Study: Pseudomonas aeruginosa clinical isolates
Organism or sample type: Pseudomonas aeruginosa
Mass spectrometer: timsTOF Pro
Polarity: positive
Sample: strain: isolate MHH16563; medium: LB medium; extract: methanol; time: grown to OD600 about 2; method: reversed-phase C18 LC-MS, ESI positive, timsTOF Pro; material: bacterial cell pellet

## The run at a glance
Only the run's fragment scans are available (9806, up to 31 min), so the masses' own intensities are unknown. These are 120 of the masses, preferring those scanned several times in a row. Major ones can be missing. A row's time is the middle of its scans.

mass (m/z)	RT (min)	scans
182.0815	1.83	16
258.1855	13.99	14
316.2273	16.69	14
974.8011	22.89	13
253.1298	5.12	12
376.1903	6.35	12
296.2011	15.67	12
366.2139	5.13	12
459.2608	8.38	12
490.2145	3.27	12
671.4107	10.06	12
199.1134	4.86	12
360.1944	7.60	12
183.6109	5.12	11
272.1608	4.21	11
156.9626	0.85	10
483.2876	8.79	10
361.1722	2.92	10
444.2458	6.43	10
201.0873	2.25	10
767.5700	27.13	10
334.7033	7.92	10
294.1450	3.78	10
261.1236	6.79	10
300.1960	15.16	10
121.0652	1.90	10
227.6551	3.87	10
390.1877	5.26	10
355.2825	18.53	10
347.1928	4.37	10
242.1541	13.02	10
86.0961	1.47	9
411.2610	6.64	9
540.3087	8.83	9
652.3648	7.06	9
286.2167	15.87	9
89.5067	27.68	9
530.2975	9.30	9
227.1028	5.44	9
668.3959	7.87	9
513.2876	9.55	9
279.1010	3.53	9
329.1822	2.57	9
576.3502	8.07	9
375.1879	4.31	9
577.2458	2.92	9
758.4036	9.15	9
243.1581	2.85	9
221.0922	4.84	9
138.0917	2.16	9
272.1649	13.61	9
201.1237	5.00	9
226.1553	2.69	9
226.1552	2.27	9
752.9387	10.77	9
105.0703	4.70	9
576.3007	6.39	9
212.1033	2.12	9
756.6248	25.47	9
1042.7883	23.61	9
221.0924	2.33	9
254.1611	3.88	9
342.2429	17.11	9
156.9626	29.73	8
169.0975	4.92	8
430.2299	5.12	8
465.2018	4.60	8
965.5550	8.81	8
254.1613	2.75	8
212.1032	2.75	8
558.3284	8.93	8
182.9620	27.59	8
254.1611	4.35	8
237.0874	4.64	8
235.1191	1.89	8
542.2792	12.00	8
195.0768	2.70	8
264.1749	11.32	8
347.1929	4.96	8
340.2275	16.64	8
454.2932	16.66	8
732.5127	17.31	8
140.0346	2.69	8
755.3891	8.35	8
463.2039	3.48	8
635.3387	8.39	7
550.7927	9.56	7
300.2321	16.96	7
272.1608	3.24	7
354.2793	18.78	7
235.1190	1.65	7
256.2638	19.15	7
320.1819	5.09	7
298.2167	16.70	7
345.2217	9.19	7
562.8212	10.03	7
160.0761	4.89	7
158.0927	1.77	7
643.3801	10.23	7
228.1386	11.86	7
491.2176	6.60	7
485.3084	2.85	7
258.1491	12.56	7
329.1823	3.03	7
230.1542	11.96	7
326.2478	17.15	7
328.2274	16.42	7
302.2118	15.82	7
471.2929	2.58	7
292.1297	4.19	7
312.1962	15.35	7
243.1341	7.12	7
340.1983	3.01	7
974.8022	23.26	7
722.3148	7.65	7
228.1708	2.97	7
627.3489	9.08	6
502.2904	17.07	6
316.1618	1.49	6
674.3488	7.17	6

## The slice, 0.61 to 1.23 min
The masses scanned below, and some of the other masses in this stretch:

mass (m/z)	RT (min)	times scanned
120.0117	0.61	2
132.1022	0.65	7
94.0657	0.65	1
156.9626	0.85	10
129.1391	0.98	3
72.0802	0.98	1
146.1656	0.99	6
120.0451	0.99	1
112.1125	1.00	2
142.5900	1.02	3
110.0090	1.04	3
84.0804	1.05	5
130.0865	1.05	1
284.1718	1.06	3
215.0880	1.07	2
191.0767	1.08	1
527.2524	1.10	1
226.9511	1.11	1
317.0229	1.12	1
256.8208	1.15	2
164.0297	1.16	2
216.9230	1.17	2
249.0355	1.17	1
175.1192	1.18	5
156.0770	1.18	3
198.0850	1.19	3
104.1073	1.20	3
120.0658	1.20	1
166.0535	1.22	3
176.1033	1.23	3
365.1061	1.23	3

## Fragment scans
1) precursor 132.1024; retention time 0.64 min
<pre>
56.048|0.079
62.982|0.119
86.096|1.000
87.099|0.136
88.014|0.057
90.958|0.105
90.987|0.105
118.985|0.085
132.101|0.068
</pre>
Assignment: Ion C6H14NO2+, likely [M+H]+ of C6H13NO2; structure open.
Peak assignments:
- 132.101: C6H14NO2+ precursor
- 86.096: C5H12N+ loss of CH2O2
Ranked candidates for C6H13NO2 [M+H]+:
- Leucine, CC(C)CC(N)C(=O)O, p=0.15
- not listed, p=0.85

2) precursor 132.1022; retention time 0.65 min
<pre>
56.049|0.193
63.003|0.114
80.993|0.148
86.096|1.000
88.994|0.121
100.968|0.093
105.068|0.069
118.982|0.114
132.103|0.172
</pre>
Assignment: Ion C6H14NO2+, likely [M+H]+ of C6H13NO2; structure open.
Peak assignments:
- 132.103: C6H14NO2+ precursor
- 86.096: C5H12N+ loss of CH2O2
Ranked candidates for C6H13NO2 [M+H]+:
- Isoleucine, CCC(C)C(N)C(=O)O, p=0.18
- N-Methylvaline, CNC(C(=O)O)C(C)C, p=0.04
- Leucine, CC(C)CC(N)C(=O)O, p=0.03
- not listed, p=0.75

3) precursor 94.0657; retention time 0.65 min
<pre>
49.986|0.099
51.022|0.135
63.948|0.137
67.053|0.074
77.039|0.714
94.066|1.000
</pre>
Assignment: Best ion formula, uncertain: C6H8N+.
Peak assignments:
- 94.066: C6H8N+ precursor
- 77.039: C6H5+ loss of NH3

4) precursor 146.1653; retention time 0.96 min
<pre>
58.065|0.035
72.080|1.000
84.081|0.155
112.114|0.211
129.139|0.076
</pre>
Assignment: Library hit: spermidine; C7H19N3; [M+H]+; NCCCCNCCCN.
Peak assignments:
- 129.139: C7H17N2+ loss of NH3
- 72.080: C4H10N+ (*CCCCN)
- 58.065: C3H8N+ loss of C4H12N2

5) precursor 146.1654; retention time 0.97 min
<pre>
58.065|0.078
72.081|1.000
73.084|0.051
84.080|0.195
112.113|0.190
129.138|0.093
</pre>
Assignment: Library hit: spermidine; C7H19N3; [M+H]+; NCCCCNCCCN.
Peak assignments:
- 129.138: C7H17N2+ loss of NH3
- 72.081: C4H10N+ (*CCCCN)
- 58.065: C3H8N+ loss of C4H12N2

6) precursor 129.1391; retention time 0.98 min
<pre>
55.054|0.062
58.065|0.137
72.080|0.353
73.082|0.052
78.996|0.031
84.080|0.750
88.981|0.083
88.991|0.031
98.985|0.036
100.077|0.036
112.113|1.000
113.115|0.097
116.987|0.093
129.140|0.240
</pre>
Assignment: Appears at about the same time as scan 4, and together they fit one molecule, C7H19N3, as [M+H]+ there and [M+H-NH3]+ here. So this ion is probably C7H17N2+.
Peak assignments:
- 129.140: C7H17N2+ precursor
- 112.113: C7H14N+ loss of NH3
- 84.080: C5H10N+ loss of C2H7N
- 72.080: C4H10N+ loss of C3H7N
- 58.065: C3H8N+ loss of C4H9N
- 55.054: C4H7+ loss of C3H10N2
Ranked candidates for C7H16N2 [M+H]+:
- 3-pyrrolidin-1-ylpropan-1-amine, NCCCN1CCCC1, p=0.38
- not listed, p=0.62

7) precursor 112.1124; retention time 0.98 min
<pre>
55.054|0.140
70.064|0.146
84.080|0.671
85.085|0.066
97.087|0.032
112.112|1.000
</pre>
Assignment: Composition C7H14N+; not identified further. Possibly formed in the source.
Peak assignments:
- 112.112: C7H14N+ precursor
- 84.080: C5H10N+ loss of C2H4
- 70.064: C4H8N+ loss of C3H6
- 55.054: C4H7+ loss of C3H7N

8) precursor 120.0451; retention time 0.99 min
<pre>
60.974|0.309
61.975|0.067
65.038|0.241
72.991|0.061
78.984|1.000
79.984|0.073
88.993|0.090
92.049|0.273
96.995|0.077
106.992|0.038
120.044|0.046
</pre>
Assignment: Composition C7H6NO+; not identified further. Some main peaks are unassigned, so the spectrum may be mixed.

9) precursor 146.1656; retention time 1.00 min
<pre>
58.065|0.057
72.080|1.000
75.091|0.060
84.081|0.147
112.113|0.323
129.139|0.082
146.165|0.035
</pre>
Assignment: Best structure, with high confidence: spermidine, NCCCCNCCCN (C7H19N3, [M+H]+). Class: Organonitrogen compounds.
Peak assignments:
- 146.165: C7H20N3+ precursor
- 129.139: C7H17N2+ loss of NH3
- 75.091: C3H11N2+ loss of C4H9N
- 72.080: C4H10N+ (*CCCCN)
- 58.065: C3H8N+ loss of C4H12N2
Ranked candidates for C7H19N3 [M+H]+:
- spermidine, NCCCCNCCCN, p=0.95
- not listed, p=0.05

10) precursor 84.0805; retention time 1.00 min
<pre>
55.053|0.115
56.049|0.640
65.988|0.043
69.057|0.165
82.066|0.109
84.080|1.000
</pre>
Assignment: Composition C5H10N+; not identified further.
Peak assignments:
- 84.080: C5H10N+ precursor
- 56.049: C3H6N+ loss of C2H4

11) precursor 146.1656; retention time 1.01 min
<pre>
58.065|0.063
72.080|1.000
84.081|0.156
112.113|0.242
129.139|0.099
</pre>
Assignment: [M+H]+, C7H19N3, NCCCCNCCCN, spermidine [level 2].
Peak assignments:
- 129.139: C7H17N2+ loss of NH3
- 72.080: C4H10N+ (*CCCCN)
- 58.065: C3H8N+ loss of C4H12N2

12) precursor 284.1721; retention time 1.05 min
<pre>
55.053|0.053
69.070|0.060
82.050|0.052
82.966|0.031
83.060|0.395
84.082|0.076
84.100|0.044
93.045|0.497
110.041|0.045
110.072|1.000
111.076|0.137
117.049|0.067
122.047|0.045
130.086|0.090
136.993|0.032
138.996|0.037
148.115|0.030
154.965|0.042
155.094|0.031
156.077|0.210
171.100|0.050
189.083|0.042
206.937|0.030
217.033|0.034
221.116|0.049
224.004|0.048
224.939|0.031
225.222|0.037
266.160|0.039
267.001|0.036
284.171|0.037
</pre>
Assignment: Ion C12H22N5O3+, likely [M+H]+ of C12H21N5O3; structure open.
Peak assignments:
- 284.171: C12H22N5O3+ precursor
- 156.077: C6H10N3O2+
- 130.086: C6H12NO2+
- 110.072: C5H8N3+
- 93.045: C5H5N2+
- 84.082: C5H10N+
- 83.060: C4H7N2+
- 69.070: C5H9+
Ranked candidates for C12H21N5O3 [M+H]+:
- Histidinyl-Lysine, NCCCCC(NC(=O)C(N)Cc1c[nH]cn1)C(=O)O, p=0.32
- lysylhistidine, NCCCCC(N)C(=O)NC(Cc1cnc[nH]1)C(=O)O, p=0.14
- not listed, p=0.54

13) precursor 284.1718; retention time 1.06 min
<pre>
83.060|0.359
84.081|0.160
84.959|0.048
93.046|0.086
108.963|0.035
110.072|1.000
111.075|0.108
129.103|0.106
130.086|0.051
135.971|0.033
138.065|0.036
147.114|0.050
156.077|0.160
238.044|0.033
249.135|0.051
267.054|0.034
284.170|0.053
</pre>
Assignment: Small ions: 156.077 C6H10N3O2+, 110.072 C5H8N3+, 84.081 C5H10N+. Often a marker: 110.072 (histidine immonium), 84.081 (lysine or pipecolate immonium); isomers are possible. No confident formula. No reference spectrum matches.

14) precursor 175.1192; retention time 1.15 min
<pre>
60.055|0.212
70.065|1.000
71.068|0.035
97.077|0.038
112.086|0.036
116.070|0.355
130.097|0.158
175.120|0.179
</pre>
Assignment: [M+H]+, C6H14N4O2, N=C(N)NCCCC(N)C(=O)O, Arginine [level 2].
Peak assignments:
- 175.120: C6H15N4O2+ precursor
- 130.097: C5H12N3O+ loss of CH3NO
- 116.070: C5H10NO2+ (*CCCC(N)C(=O)O)
- 112.086: C5H10N3+ loss of CH5NO2
- 70.065: C4H8N+

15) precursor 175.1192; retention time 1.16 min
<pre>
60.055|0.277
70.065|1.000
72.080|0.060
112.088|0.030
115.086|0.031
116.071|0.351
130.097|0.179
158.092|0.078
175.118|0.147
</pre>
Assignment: Neutral formula C6H14N4O2 ([M+H]+); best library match Arginine, SMILES N=C(N)NCCCC(N)C(=O)O.
Peak assignments:
- 175.118: C6H15N4O2+ precursor
- 158.092: C6H12N3O2+ loss of NH3
- 130.097: C5H12N3O+ loss of CH3NO
- 116.071: C5H10NO2+ (*CCCC(N)C(=O)O)
- 112.088: C5H10N3+ loss of CH5NO2
- 72.080: C4H10N+
- 70.065: C4H8N+

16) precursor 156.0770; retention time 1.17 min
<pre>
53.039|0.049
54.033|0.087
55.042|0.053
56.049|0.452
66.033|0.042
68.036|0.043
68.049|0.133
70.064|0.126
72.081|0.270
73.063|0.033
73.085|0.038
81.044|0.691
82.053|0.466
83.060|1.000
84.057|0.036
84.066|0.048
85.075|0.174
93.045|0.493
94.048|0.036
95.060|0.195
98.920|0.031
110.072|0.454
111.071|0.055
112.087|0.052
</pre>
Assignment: C6H9N3O2, seen as [M+H]+. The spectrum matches histidine, NC(Cc1c[nH]cn1)C(=O)O (MSI level 2).
Peak assignments:
- 110.072: C5H8N3+ histidine immonium
- 95.060: C5H7N2+ loss of CH3NO2
- 93.045: C5H5N2+ loss of CH5NO2
- 83.060: C4H7N2+ (*Cc1c[nH]cn1)
- 81.044: C4H5N2+ (*Cc1c[nH]cn1)
- 68.049: C4H6N+ loss of C2H4N2O2
- 56.049: C3H6N+

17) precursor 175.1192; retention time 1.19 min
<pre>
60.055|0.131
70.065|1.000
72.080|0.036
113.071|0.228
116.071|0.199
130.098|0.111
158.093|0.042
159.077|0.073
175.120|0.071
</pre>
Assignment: Arginine, C6H14N4O2, [M+H]+, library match (level 2). SMILES N=C(N)NCCCC(N)C(=O)O.
Peak assignments:
- 175.120: C6H15N4O2+ precursor
- 158.093: C6H12N3O2+ loss of NH3
- 130.098: C5H12N3O+ loss of CH3NO
- 116.071: C5H10NO2+ (*CCCC(N)C(=O)O)
- 72.080: C4H10N+
- 70.065: C4H8N+

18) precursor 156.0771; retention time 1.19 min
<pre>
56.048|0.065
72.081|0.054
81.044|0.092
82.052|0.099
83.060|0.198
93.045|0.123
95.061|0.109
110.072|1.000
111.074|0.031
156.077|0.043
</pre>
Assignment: histidine, C6H9N3O2, [M+H]+, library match (level 2). SMILES NC(Cc1c[nH]cn1)C(=O)O.
Peak assignments:
- 156.077: C6H10N3O2+ precursor
- 110.072: C5H8N3+ histidine immonium
- 95.061: C5H7N2+ loss of CH3NO2
- 93.045: C5H5N2+ loss of CH5NO2
- 83.060: C4H7N2+ (*Cc1c[nH]cn1)
- 81.044: C4H5N2+ (*Cc1c[nH]cn1)

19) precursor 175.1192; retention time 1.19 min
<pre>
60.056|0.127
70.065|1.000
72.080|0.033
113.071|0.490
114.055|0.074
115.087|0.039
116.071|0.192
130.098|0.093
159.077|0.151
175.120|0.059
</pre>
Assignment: Level 3: C6H14N4O2 | [M+H]+ | Arginine or isomer | N=C(N)NCCCC(N)C(=O)O.
Peak assignments:
- 175.120: C6H15N4O2+ precursor
- 130.098: C5H12N3O+ loss of CH3NO
- 116.071: C5H10NO2+ loss of CH5N3
- 72.080: C4H10N+
- 70.065: C4H8N+

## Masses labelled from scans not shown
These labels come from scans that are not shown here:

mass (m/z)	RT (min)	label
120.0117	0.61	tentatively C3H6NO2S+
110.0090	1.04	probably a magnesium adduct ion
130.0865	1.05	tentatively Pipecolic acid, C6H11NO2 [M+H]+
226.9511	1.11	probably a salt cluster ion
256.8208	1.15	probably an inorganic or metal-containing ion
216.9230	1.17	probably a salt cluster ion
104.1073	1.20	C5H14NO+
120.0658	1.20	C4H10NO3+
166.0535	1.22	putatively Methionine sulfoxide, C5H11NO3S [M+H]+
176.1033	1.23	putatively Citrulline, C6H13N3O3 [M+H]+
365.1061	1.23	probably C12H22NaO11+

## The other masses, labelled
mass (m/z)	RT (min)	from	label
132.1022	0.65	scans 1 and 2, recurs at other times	probably C6H13NO2 [M+H]+ (perhaps background, or a peak's tail)
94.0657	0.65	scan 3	tentatively C6H8N+
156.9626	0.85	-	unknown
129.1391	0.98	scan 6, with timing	probably [M+H-NH3]+ of the molecule that gives 146.1656 (putatively spermidine)
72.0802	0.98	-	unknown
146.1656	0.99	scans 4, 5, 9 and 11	putatively spermidine, C7H19N3 [M+H]+
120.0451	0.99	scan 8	probably C7H6NO+ (the spectrum may be mixed)
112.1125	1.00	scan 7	C7H14N+
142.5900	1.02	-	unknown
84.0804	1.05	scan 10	C5H10N+
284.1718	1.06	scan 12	probably C12H21N5O3 [M+H]+
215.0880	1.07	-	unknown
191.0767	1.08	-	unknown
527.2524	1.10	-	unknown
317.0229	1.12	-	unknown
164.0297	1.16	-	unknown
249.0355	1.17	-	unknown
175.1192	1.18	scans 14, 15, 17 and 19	putatively Arginine, C6H14N4O2 [M+H]+
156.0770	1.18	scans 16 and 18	putatively histidine, C6H9N3O2 [M+H]+
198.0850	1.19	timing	probably [M+Na]+ of the molecule that gives 176.1033 (putatively Citrulline)

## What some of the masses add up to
- At 0.99 min, 2 masses probably come from one molecule, putatively spermidine (C7H19N3): 146.1656 [M+H]+ and 129.1391 [M+H-NH3]+.
- At 1.23 min, 2 masses probably come from one molecule, putatively Citrulline (C6H13N3O3): 176.1033 [M+H]+ and 198.0850 [M+Na]+.